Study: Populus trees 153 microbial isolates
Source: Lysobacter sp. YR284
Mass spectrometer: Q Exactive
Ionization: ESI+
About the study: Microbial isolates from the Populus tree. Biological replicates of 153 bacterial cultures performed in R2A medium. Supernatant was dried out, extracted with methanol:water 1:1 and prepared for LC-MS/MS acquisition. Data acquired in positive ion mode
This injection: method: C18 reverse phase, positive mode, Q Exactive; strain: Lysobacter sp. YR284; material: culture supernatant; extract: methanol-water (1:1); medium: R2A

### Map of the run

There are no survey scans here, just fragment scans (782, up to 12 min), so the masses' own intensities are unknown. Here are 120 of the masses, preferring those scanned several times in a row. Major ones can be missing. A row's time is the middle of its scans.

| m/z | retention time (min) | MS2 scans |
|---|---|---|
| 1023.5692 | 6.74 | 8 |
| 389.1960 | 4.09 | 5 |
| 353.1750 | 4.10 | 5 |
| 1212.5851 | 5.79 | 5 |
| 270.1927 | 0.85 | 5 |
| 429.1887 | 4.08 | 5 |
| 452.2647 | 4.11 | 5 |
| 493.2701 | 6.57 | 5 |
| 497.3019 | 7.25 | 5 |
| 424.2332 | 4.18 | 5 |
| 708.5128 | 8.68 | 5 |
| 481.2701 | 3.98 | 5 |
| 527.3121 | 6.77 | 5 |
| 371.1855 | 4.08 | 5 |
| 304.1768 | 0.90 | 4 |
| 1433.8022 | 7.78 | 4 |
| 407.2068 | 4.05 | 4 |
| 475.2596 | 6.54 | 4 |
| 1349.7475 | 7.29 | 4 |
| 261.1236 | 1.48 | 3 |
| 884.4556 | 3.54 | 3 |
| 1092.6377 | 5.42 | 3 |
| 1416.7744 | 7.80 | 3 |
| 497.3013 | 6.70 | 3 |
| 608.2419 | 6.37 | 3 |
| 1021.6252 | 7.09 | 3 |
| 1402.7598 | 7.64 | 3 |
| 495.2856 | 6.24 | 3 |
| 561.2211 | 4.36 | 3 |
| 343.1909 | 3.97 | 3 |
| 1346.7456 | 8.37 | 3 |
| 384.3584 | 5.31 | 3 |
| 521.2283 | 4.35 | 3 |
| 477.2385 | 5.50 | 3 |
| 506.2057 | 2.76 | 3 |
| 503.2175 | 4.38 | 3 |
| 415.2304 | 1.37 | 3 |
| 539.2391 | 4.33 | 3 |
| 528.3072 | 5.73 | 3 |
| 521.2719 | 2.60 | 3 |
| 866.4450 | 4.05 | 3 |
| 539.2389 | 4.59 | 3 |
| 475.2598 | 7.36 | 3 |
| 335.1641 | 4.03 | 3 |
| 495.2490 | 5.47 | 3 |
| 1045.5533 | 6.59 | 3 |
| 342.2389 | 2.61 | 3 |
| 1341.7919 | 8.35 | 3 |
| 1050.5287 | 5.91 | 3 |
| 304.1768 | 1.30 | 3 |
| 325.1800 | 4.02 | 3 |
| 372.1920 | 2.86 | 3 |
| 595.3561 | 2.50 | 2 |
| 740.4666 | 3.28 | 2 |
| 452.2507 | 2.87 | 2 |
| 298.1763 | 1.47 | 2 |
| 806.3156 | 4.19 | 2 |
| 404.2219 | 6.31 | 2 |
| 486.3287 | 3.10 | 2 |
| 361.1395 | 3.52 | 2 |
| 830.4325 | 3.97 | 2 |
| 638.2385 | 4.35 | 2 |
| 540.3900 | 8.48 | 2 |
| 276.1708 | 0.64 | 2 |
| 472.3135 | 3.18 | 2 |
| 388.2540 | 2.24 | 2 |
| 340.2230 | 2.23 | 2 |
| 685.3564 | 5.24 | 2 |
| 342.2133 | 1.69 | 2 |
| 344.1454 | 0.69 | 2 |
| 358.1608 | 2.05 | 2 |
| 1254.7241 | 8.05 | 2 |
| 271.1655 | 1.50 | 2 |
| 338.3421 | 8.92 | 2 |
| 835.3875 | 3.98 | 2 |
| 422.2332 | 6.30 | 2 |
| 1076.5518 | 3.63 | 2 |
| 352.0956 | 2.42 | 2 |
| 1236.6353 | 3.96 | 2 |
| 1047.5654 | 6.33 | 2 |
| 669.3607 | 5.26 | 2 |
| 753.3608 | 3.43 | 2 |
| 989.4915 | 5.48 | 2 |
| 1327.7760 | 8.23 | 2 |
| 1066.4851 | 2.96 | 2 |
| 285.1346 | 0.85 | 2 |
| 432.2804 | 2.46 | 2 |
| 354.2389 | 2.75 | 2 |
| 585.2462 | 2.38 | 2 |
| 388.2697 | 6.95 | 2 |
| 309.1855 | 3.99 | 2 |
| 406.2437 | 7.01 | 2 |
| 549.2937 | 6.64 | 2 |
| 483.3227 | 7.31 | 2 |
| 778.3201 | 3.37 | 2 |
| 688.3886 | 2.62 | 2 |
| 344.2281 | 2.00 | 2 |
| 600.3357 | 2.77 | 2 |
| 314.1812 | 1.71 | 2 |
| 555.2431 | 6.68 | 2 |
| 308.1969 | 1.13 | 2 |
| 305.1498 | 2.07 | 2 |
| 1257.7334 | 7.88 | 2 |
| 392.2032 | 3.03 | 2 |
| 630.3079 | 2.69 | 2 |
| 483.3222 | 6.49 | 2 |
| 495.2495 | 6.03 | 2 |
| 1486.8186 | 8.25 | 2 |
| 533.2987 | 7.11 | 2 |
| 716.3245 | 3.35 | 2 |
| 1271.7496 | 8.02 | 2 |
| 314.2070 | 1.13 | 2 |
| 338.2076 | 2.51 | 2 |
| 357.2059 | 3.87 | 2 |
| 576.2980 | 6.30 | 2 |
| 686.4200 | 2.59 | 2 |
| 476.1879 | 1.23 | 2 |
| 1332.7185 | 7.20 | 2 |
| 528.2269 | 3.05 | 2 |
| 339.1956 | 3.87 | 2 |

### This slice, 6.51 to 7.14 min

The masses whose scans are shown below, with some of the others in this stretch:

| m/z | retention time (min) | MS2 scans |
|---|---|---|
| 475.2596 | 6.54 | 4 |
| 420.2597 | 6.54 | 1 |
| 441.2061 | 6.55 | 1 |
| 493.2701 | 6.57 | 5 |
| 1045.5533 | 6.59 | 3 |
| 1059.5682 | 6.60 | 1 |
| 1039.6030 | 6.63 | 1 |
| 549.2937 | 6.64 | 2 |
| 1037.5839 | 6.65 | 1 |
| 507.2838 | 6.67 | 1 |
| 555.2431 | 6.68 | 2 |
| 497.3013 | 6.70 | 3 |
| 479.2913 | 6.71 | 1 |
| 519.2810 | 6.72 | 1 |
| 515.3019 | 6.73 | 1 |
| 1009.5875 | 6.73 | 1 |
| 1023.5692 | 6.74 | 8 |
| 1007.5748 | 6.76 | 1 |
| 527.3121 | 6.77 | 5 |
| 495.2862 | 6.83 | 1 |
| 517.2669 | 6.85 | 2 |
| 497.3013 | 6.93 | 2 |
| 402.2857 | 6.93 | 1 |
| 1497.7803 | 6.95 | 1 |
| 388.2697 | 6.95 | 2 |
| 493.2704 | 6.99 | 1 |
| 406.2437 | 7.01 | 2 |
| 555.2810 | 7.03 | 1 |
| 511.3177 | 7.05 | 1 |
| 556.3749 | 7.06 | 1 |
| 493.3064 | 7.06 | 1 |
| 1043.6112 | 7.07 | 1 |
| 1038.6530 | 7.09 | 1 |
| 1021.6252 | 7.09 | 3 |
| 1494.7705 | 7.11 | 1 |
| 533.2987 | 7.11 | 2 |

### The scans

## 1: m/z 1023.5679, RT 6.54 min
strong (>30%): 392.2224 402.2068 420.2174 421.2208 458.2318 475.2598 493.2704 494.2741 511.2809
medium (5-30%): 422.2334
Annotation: Unassigned.

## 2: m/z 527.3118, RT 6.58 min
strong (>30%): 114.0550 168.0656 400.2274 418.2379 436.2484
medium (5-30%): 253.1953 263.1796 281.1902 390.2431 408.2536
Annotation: Ion formula probably C30H43N2O6+. (p = 0.75).
Annotated peaks: m/z 114.0550 C5H8NO2+ | m/z 168.0656 C8H10NO3+ | m/z 253.1953 C19H25+ | m/z 263.1796 C20H23+ | m/z 281.1902 C20H25O+ | m/z 390.2431 C26H32NO2+ (loss of C4H11NO4) | m/z 400.2274 C27H30NO2+ | m/z 408.2536 C26H34NO3+ (loss of C4H9NO3) | m/z 418.2379 C27H32NO3+ | m/z 436.2484 C27H34NO4+ (loss of C3H9NO2)

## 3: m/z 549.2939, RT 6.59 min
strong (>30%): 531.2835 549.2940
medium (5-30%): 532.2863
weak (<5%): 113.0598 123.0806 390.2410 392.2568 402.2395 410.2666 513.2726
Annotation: Ion C30H42N2NaO6+, likely [M+Na]+ of C30H42N2O6; structure open. (p = 0.71).
Annotated peaks: m/z 113.0598 C6H9O2+ | m/z 123.0806 C8H11O+ | m/z 390.2410 C24H33NNaO2+ (loss of C6H9NO4) | m/z 392.2568 C24H35NNaO2+ (loss of C6H7NO4) | m/z 402.2395 C25H33NNaO2+ (loss of C5H9NO4) | m/z 410.2666 C24H37NNaO3+ (loss of C6H5NO3) | m/z 531.2835 C30H40N2NaO5+ (loss of H2O) | m/z 549.2940 C30H42N2NaO6+ (precursor)

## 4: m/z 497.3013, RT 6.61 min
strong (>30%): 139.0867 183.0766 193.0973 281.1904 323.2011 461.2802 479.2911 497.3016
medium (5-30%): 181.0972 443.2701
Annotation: Ion C29H41N2O5+, likely [M+H]+ of C29H40N2O5; structure open. (p = 0.97).
Annotated peaks: m/z 139.0867 C7H11N2O+ | m/z 181.0972 C9H13N2O2+ | m/z 183.0766 C8H11N2O3+ | m/z 193.0973 C10H13N2O2+ | m/z 281.1904 C20H25O+ | m/z 323.2011 C22H27O2+ (loss of C7H14N2O3) | m/z 443.2701 C29H35N2O2+ (loss of 3 H2O) | m/z 461.2802 C29H37N2O3+ (loss of 2 H2O) | m/z 479.2911 C29H39N2O4+ (loss of H2O) | m/z 497.3016 C29H41N2O5+ (precursor)

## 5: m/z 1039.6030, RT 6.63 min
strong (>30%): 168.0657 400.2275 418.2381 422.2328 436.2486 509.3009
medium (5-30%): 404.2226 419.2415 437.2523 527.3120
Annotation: By mass alone: 168.0657 C8H10NO3+.

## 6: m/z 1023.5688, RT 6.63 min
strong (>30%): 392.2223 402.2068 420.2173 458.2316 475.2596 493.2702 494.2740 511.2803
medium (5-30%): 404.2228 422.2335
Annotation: No annotation.

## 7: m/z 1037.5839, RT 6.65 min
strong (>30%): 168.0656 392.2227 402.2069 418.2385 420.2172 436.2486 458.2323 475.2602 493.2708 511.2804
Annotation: By mass alone: 168.0656 C8H10NO3+.

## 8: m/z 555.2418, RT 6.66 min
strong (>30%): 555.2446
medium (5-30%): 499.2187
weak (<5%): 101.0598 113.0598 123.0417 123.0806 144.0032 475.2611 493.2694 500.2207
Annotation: By mass alone: 123.0806 C8H11O+, 113.0598 C6H9O2+, 101.0598 C5H9O2+.

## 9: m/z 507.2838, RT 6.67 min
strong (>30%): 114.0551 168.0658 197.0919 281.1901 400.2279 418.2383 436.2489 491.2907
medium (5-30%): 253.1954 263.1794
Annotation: By mass alone: 168.0658 C8H10NO3+, 114.0551 C5H8NO2+.

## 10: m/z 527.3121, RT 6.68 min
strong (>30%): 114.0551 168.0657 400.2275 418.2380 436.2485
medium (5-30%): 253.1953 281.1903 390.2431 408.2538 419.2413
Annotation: Ion formula probably C30H43N2O6+. (p = 0.75).
Annotated peaks: m/z 114.0551 C5H8NO2+ | m/z 168.0657 C8H10NO3+ | m/z 253.1953 C19H25+ | m/z 281.1903 C20H25O+ | m/z 390.2431 C26H32NO2+ (loss of C4H11NO4) | m/z 400.2275 C27H30NO2+ | m/z 408.2538 C26H34NO3+ (loss of C4H9NO3) | m/z 418.2380 C27H32NO3+ | m/z 436.2485 C27H34NO4+ (loss of C3H9NO2)

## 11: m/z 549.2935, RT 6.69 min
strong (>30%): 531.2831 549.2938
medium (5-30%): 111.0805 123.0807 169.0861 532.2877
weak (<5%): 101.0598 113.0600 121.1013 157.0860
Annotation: Ion formula probably C30H42N2NaO6+. A better scan would help confirm this. (p = 0.83).
Annotated peaks: m/z 101.0598 C5H9O2+ | m/z 111.0805 C7H11O+ | m/z 113.0600 C6H9O2+ | m/z 121.1013 C9H13+ | m/z 123.0807 C8H11O+ | m/z 157.0860 C8H13O3+ | m/z 169.0861 C9H13O3+ | m/z 531.2831 C30H40N2NaO5+ (loss of H2O) | m/z 549.2938 C30H42N2NaO6+ (precursor)

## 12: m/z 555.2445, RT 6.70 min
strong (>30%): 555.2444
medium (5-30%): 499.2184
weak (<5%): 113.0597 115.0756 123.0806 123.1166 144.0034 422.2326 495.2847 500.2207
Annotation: By mass alone: 123.1166 C9H15+, 123.0806 C8H11O+, 115.0756 C6H11O2+, 113.0597 C6H9O2+.

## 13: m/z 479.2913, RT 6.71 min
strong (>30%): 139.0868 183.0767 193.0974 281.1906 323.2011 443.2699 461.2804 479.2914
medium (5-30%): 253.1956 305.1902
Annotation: Comes out with scan 4, and together they fit one molecule, C29H40N2O5, as [M+H]+ there and [M+H-H2O]+ here. So this ion is probably C29H39N2O4+.
Annotated peaks: m/z 139.0868 C7H11N2O+ | m/z 183.0767 C8H11N2O3+ | m/z 193.0974 C10H13N2O2+ | m/z 253.1956 C19H25+ | m/z 281.1906 C20H25O+ (loss of C9H14N2O3) | m/z 305.1902 C22H25O+ (loss of C7H14N2O3) | m/z 323.2011 C22H27O2+ (loss of C7H12N2O2) | m/z 443.2699 C29H35N2O2+ (loss of 2 H2O) | m/z 461.2804 C29H37N2O3+ (loss of H2O) | m/z 479.2914 C29H39N2O4+ (precursor)

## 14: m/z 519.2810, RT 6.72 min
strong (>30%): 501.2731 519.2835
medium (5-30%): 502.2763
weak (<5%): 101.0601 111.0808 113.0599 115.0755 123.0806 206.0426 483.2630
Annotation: Ion C29H40N2NaO5+, likely [M+Na]+ of C29H40N2O5; structure open. (p = 0.93).
Annotated peaks: m/z 113.0599 C6H9O2+ | m/z 123.0806 C8H11O+ | m/z 501.2731 C29H38N2NaO4+ (loss of H2O) | m/z 519.2835 C29H40N2NaO5+ (precursor)

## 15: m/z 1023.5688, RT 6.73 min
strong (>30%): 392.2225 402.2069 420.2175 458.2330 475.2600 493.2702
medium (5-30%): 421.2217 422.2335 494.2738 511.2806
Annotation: Unknown.

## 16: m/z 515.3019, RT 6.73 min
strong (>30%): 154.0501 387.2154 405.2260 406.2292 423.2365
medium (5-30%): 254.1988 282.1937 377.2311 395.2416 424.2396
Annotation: By mass alone: 154.0501 C7H8NO3+.

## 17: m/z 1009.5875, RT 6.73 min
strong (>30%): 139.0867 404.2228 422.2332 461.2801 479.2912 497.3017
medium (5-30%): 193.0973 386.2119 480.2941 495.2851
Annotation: By mass alone: 139.0867 C7H11N2O+.

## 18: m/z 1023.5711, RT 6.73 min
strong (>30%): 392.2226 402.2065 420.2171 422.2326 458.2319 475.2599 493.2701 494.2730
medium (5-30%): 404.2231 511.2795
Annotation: Unknown.

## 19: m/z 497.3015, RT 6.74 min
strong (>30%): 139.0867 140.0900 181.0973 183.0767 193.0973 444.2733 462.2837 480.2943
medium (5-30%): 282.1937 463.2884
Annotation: Ion C29H41N2O5+, likely [M+H]+ of C29H40N2O5; structure open. (p = 0.76).
Annotated peaks: m/z 139.0867 C7H11N2O+ | m/z 181.0973 C9H13N2O2+ | m/z 183.0767 C8H11N2O3+ | m/z 193.0973 C10H13N2O2+ | m/z 282.1937 C15H26N2O3+• | m/z 444.2733 C26H38NO5+ (loss of C3H3N)

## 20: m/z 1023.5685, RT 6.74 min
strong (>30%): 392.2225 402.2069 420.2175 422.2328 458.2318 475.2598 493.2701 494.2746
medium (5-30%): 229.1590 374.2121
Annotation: No confident match or formula.

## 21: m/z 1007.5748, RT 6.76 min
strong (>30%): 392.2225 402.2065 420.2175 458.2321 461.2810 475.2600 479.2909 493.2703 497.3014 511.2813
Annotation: Unknown.

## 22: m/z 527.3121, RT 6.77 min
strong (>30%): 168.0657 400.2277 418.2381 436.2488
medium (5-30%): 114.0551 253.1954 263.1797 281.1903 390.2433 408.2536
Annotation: Ion formula probably C30H43N2O6+. (p = 0.75).
Annotated peaks: m/z 114.0551 C5H8NO2+ | m/z 168.0657 C8H10NO3+ | m/z 253.1954 C19H25+ | m/z 263.1797 C20H23+ | m/z 281.1903 C20H25O+ | m/z 390.2433 C26H32NO2+ (loss of C4H11NO4) | m/z 400.2277 C27H30NO2+ | m/z 408.2536 C26H34NO3+ (loss of C4H9NO3) | m/z 418.2381 C27H32NO3+ | m/z 436.2488 C27H34NO4+ (loss of C3H9NO2)

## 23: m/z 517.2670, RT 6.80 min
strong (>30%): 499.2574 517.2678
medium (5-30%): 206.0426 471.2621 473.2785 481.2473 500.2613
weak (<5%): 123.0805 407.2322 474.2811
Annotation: Ion formula probably C29H38N2NaO5+. (p = 0.51).
Annotated peaks: m/z 206.0426 C8H9NNaO4+ | m/z 471.2621 C28H36N2NaO3+ (loss of CH2O2) | m/z 473.2785 C28H38N2NaO3+ (loss of CO2) | m/z 499.2574 C29H36N2NaO4+ (loss of H2O) | m/z 517.2678 C29H38N2NaO5+ (precursor)

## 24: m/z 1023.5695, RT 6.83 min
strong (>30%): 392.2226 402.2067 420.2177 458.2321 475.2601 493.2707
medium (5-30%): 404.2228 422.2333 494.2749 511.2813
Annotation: Not annotated.

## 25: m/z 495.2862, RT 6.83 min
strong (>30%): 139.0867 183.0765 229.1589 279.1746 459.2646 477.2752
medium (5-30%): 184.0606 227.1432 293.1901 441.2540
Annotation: Ion C29H39N2O5+, likely [M+H]+ of C29H38N2O5; structure open. (p = 0.96).
Annotated peaks: m/z 139.0867 C7H11N2O+ | m/z 183.0765 C8H11N2O3+ | m/z 184.0606 C8H10NO4+ | m/z 227.1432 C16H19O+ | m/z 229.1589 C16H21O+ | m/z 279.1746 C20H23O+ | m/z 293.1901 C21H25O+ | m/z 441.2540 C29H33N2O2+ (loss of 3 H2O) | m/z 459.2646 C29H35N2O3+ (loss of 2 H2O) | m/z 477.2752 C29H37N2O4+ (loss of H2O)

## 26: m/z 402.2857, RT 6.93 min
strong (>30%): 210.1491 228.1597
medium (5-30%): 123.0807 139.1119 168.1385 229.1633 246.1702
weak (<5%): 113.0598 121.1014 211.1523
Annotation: Ion C21H40NO6+, likely [M+H]+ of C21H39NO6; structure open. (p = 0.86).
Annotated peaks: m/z 123.0807 C8H11O+ | m/z 139.1119 C9H15O+ | m/z 168.1385 C10H18NO+ | m/z 210.1491 C12H20NO2+ (loss of C9H20O4) | m/z 228.1597 C12H22NO3+ (loss of C9H18O3) | m/z 246.1702 C12H24NO4+ (loss of C9H16O2)

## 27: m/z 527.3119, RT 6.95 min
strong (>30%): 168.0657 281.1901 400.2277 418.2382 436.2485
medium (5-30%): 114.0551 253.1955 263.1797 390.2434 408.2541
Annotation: Ion formula probably C30H43N2O6+. (p = 0.75).
Annotated peaks: m/z 114.0551 C5H8NO2+ | m/z 168.0657 C8H10NO3+ | m/z 253.1955 C19H25+ | m/z 263.1797 C20H23+ | m/z 281.1901 C20H25O+ | m/z 390.2434 C26H32NO2+ (loss of C4H11NO4) | m/z 400.2277 C27H30NO2+ | m/z 408.2541 C26H34NO3+ (loss of C4H9NO3) | m/z 418.2382 C27H32NO3+ | m/z 436.2485 C27H34NO4+ (loss of C3H9NO2)

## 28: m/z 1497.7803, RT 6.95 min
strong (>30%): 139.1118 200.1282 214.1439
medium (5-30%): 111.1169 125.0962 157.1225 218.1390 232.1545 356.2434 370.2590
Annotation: By mass alone: 157.1225 C9H17O2+, 139.1118 C9H15O+, 125.0962 C8H13O+, 111.1169 C8H15+.

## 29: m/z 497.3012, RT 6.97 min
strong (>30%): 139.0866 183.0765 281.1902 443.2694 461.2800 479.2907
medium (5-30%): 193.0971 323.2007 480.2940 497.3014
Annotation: Level 3: related to the [M+H]+ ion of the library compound, CCC1C(C)CC2C3CC4=CCC(=O)c5c(O)[nH]c(c5O)CCCNC(=O)C=CCC4C3C3OC3C12, with +H2 (+2.0157 Da). So [M+H]+ of C29H40N2O5. The link is tentative.
Annotated peaks: m/z 139.0866 C7H11N2O+ | m/z 183.0765 C8H11N2O3+ | m/z 193.0971 C10H13N2O2+ | m/z 281.1902 C20H25O+ | m/z 323.2007 C22H27O2+ (loss of C7H14N2O3) | m/z 443.2694 C29H35N2O2+ (loss of 3 H2O) | m/z 461.2800 C29H37N2O3+ (loss of 2 H2O) | m/z 479.2907 C29H39N2O4+ (loss of H2O) | m/z 497.3014 C29H41N2O5+ (precursor)

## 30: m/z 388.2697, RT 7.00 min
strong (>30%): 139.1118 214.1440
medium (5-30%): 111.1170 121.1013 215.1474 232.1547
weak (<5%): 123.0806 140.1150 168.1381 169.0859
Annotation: Ion C20H38NO6+, likely [M+H]+ of C20H37NO6; structure open. (p = 0.97). Likely class: Carboxylic acids and derivatives.
Annotated peaks: m/z 111.1170 C8H15+ | m/z 121.1013 C9H13+ | m/z 123.0806 C8H11O+ | m/z 139.1118 C9H15O+ | m/z 214.1440 C11H20NO3+ (loss of C9H18O3) | m/z 232.1547 C11H22NO4+ (loss of C9H16O2)

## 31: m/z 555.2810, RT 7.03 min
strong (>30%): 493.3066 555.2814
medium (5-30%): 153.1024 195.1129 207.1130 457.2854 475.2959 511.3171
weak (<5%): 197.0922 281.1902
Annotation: By mass alone: 153.1024 C8H13N2O+.

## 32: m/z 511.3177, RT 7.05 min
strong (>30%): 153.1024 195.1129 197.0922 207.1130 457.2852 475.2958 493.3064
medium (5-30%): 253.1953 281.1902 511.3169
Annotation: Ion C30H43N2O5+, likely [M+H]+ of C30H42N2O5; structure open. (p = 0.99).
Annotated peaks: m/z 153.1024 C8H13N2O+ | m/z 195.1129 C10H15N2O2+ | m/z 197.0922 C9H13N2O3+ | m/z 207.1130 C11H15N2O2+ | m/z 253.1953 C19H25+ | m/z 281.1902 C20H25O+ | m/z 457.2852 C30H37N2O2+ (loss of 3 H2O) | m/z 475.2958 C30H39N2O3+ (loss of 2 H2O) | m/z 493.3064 C30H41N2O4+ (loss of H2O) | m/z 511.3169 C30H43N2O5+ (precursor)

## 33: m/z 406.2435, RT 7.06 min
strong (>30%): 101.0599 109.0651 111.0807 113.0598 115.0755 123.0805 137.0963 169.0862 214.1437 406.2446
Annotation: Ion formula C19H36NO8+; adduct and structure open. (p = 0.91).
Annotated peaks: m/z 101.0599 C5H9O2+ | m/z 109.0651 C7H9O+ | m/z 111.0807 C7H11O+ | m/z 113.0598 C6H9O2+ | m/z 115.0755 C6H11O2+ | m/z 123.0805 C8H11O+ | m/z 137.0963 C9H13O+ | m/z 169.0862 C9H13O3+ | m/z 214.1437 C11H20NO3+ (loss of C8H16O5) | m/z 406.2446 C19H36NO8+ (precursor)

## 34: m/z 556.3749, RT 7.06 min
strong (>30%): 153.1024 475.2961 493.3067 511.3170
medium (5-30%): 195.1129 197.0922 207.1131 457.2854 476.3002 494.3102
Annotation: Ion formula probably C32H50N3O5+. (p = 0.53).
Annotated peaks: m/z 153.1024 C8H13N2O+ | m/z 195.1129 C10H15N2O2+ | m/z 197.0922 C9H13N2O3+ | m/z 207.1131 C11H15N2O2+ | m/z 457.2854 C30H37N2O2+ | m/z 475.2961 C30H39N2O3+ | m/z 493.3067 C30H41N2O4+ | m/z 511.3170 C30H43N2O5+ (loss of C2H7N)

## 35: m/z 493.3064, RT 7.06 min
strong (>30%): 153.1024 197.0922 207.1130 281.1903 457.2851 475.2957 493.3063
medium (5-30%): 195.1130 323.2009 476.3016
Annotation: Comes out with scan 32, and together they fit one molecule, C30H42N2O5, as [M+H]+ there and [M+H-H2O]+ here. That would make the ion C30H41N2O4+.
Annotated peaks: m/z 153.1024 C8H13N2O+ | m/z 195.1130 C10H15N2O2+ | m/z 197.0922 C9H13N2O3+ | m/z 207.1130 C11H15N2O2+ | m/z 281.1903 C20H25O+ | m/z 323.2009 C22H27O2+ (loss of C8H14N2O2) | m/z 457.2851 C30H37N2O2+ (loss of 2 H2O) | m/z 475.2957 C30H39N2O3+ (loss of H2O) | m/z 493.3063 C30H41N2O4+ (precursor)

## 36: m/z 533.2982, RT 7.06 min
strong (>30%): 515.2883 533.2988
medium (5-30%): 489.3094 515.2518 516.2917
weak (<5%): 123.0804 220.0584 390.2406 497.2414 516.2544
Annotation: Comes out with scan 32, and together they fit one molecule, C30H42N2O5, as [M+H]+ there and [M+Na]+ here. That would make the ion C30H42N2NaO5+.
Annotated peaks: m/z 220.0584 C9H11NNaO4+ | m/z 390.2406 C24H33NNaO2+ (loss of C6H9NO3) | m/z 489.3094 C29H42N2NaO3+ (loss of CO2) | m/z 515.2883 C30H40N2NaO4+ (loss of H2O) | m/z 533.2988 C30H42N2NaO5+ (precursor)

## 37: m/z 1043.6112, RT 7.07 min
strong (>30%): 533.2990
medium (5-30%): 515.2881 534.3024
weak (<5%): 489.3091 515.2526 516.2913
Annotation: Appears at about the same time as scan 32, and together they fit one molecule, C30H42N2O5, as [M+H]+ there and [2M+Na]+ here. That would make the ion C60H84N4NaO10+.

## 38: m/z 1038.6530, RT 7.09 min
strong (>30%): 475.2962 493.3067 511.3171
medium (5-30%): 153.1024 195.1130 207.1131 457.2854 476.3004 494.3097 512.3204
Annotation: Appears at about the same time as scan 32, and the two masses fit one molecule, C30H42N2O5, as [M+H]+ there and [2M+NH4]+ here. That would make the ion C60H88N5O10+.
Annotated peaks: m/z 153.1024 C8H13N2O+ | m/z 195.1130 C10H15N2O2+ | m/z 207.1131 C11H15N2O2+ | m/z 493.3067 C30H41N2O4+ | m/z 511.3171 C30H43N2O5+

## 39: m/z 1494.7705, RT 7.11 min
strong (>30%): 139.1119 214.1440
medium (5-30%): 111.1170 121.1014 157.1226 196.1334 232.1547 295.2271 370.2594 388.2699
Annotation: By mass alone: 157.1226 C9H17O2+, 139.1119 C9H15O+, 121.1014 C9H13+, 111.1170 C8H15+.

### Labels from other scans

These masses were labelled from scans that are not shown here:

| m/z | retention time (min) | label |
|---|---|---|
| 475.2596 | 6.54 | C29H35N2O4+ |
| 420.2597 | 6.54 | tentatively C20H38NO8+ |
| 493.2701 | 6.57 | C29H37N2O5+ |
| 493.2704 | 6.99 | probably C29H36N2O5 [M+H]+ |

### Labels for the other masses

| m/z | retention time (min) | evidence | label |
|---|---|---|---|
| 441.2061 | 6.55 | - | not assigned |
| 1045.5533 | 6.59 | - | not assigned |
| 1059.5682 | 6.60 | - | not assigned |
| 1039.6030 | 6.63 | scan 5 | not assigned |
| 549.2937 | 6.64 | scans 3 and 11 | probably C30H42N2O6 [M+Na]+ |
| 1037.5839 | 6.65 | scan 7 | not assigned |
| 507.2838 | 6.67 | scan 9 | not assigned |
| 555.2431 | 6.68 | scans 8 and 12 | not assigned |
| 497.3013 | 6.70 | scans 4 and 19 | probably C29H40N2O5 [M+H]+ |
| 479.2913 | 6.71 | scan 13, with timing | probably [M+H-H2O]+ of the molecule that gives 497.3013 (C29H40N2O5) |
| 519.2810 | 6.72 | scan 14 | probably C29H40N2O5 [M+Na]+ |
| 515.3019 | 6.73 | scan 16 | not assigned |
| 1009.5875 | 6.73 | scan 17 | not assigned |
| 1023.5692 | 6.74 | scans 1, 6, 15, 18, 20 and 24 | not assigned |
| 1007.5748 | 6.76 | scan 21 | not assigned |
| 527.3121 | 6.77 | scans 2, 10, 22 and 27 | tentatively C30H43N2O6+ |
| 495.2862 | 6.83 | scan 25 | probably C29H38N2O5 [M+H]+ |
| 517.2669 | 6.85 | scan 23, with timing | probably [M+Na]+ of the molecule that gives 495.2862 (C29H38N2O5) |
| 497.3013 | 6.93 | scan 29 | probably C29H40N2O5 [M+H]+ |
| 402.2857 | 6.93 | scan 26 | probably C21H39NO6 [M+H]+ |
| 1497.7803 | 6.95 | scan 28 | not assigned |
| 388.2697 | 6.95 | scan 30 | probably C20H37NO6 [M+H]+ |
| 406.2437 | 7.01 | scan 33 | C19H36NO8+ |
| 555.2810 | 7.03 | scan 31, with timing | probably [M+2Na-H]+ of the molecule that gives 511.3177 (C30H42N2O5) |
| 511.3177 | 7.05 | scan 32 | probably C30H42N2O5 [M+H]+ |
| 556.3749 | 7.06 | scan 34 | tentatively C32H50N3O5+ |
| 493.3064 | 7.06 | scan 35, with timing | probably [M+H-H2O]+ of the molecule that gives 511.3177 (C30H42N2O5) |
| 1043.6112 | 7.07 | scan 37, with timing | probably [2M+Na]+ of the molecule that gives 511.3177 (C30H42N2O5) |
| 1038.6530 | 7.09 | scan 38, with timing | probably [2M+NH4]+ of the molecule that gives 511.3177 (C30H42N2O5) |
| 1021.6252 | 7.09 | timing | probably [2M+H]+ of the molecule that gives 511.3177 (C30H42N2O5) |
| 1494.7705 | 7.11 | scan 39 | not assigned |
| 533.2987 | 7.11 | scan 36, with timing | probably [M+Na]+ of the molecule that gives 511.3177 (C30H42N2O5) |

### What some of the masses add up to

- At 6.70 min, 2 masses probably come from one molecule, C29H40N2O5: 497.3013 [M+H]+ and 479.2913 [M+H-H2O]+.
- At 6.83 min, 2 masses probably come from one molecule, C29H38N2O5: 495.2862 [M+H]+ and 517.2669 [M+Na]+.
- At 7.05 min, 7 masses probably come from one molecule, C30H42N2O5: 511.3177 [M+H]+, 533.2987 [M+Na]+, 493.3064 [M+H-H2O]+, 555.2810 [M+2Na-H]+, 1021.6252 [2M+H]+, 1043.6112 [2M+Na]+ and 1038.6530 [2M+NH4]+.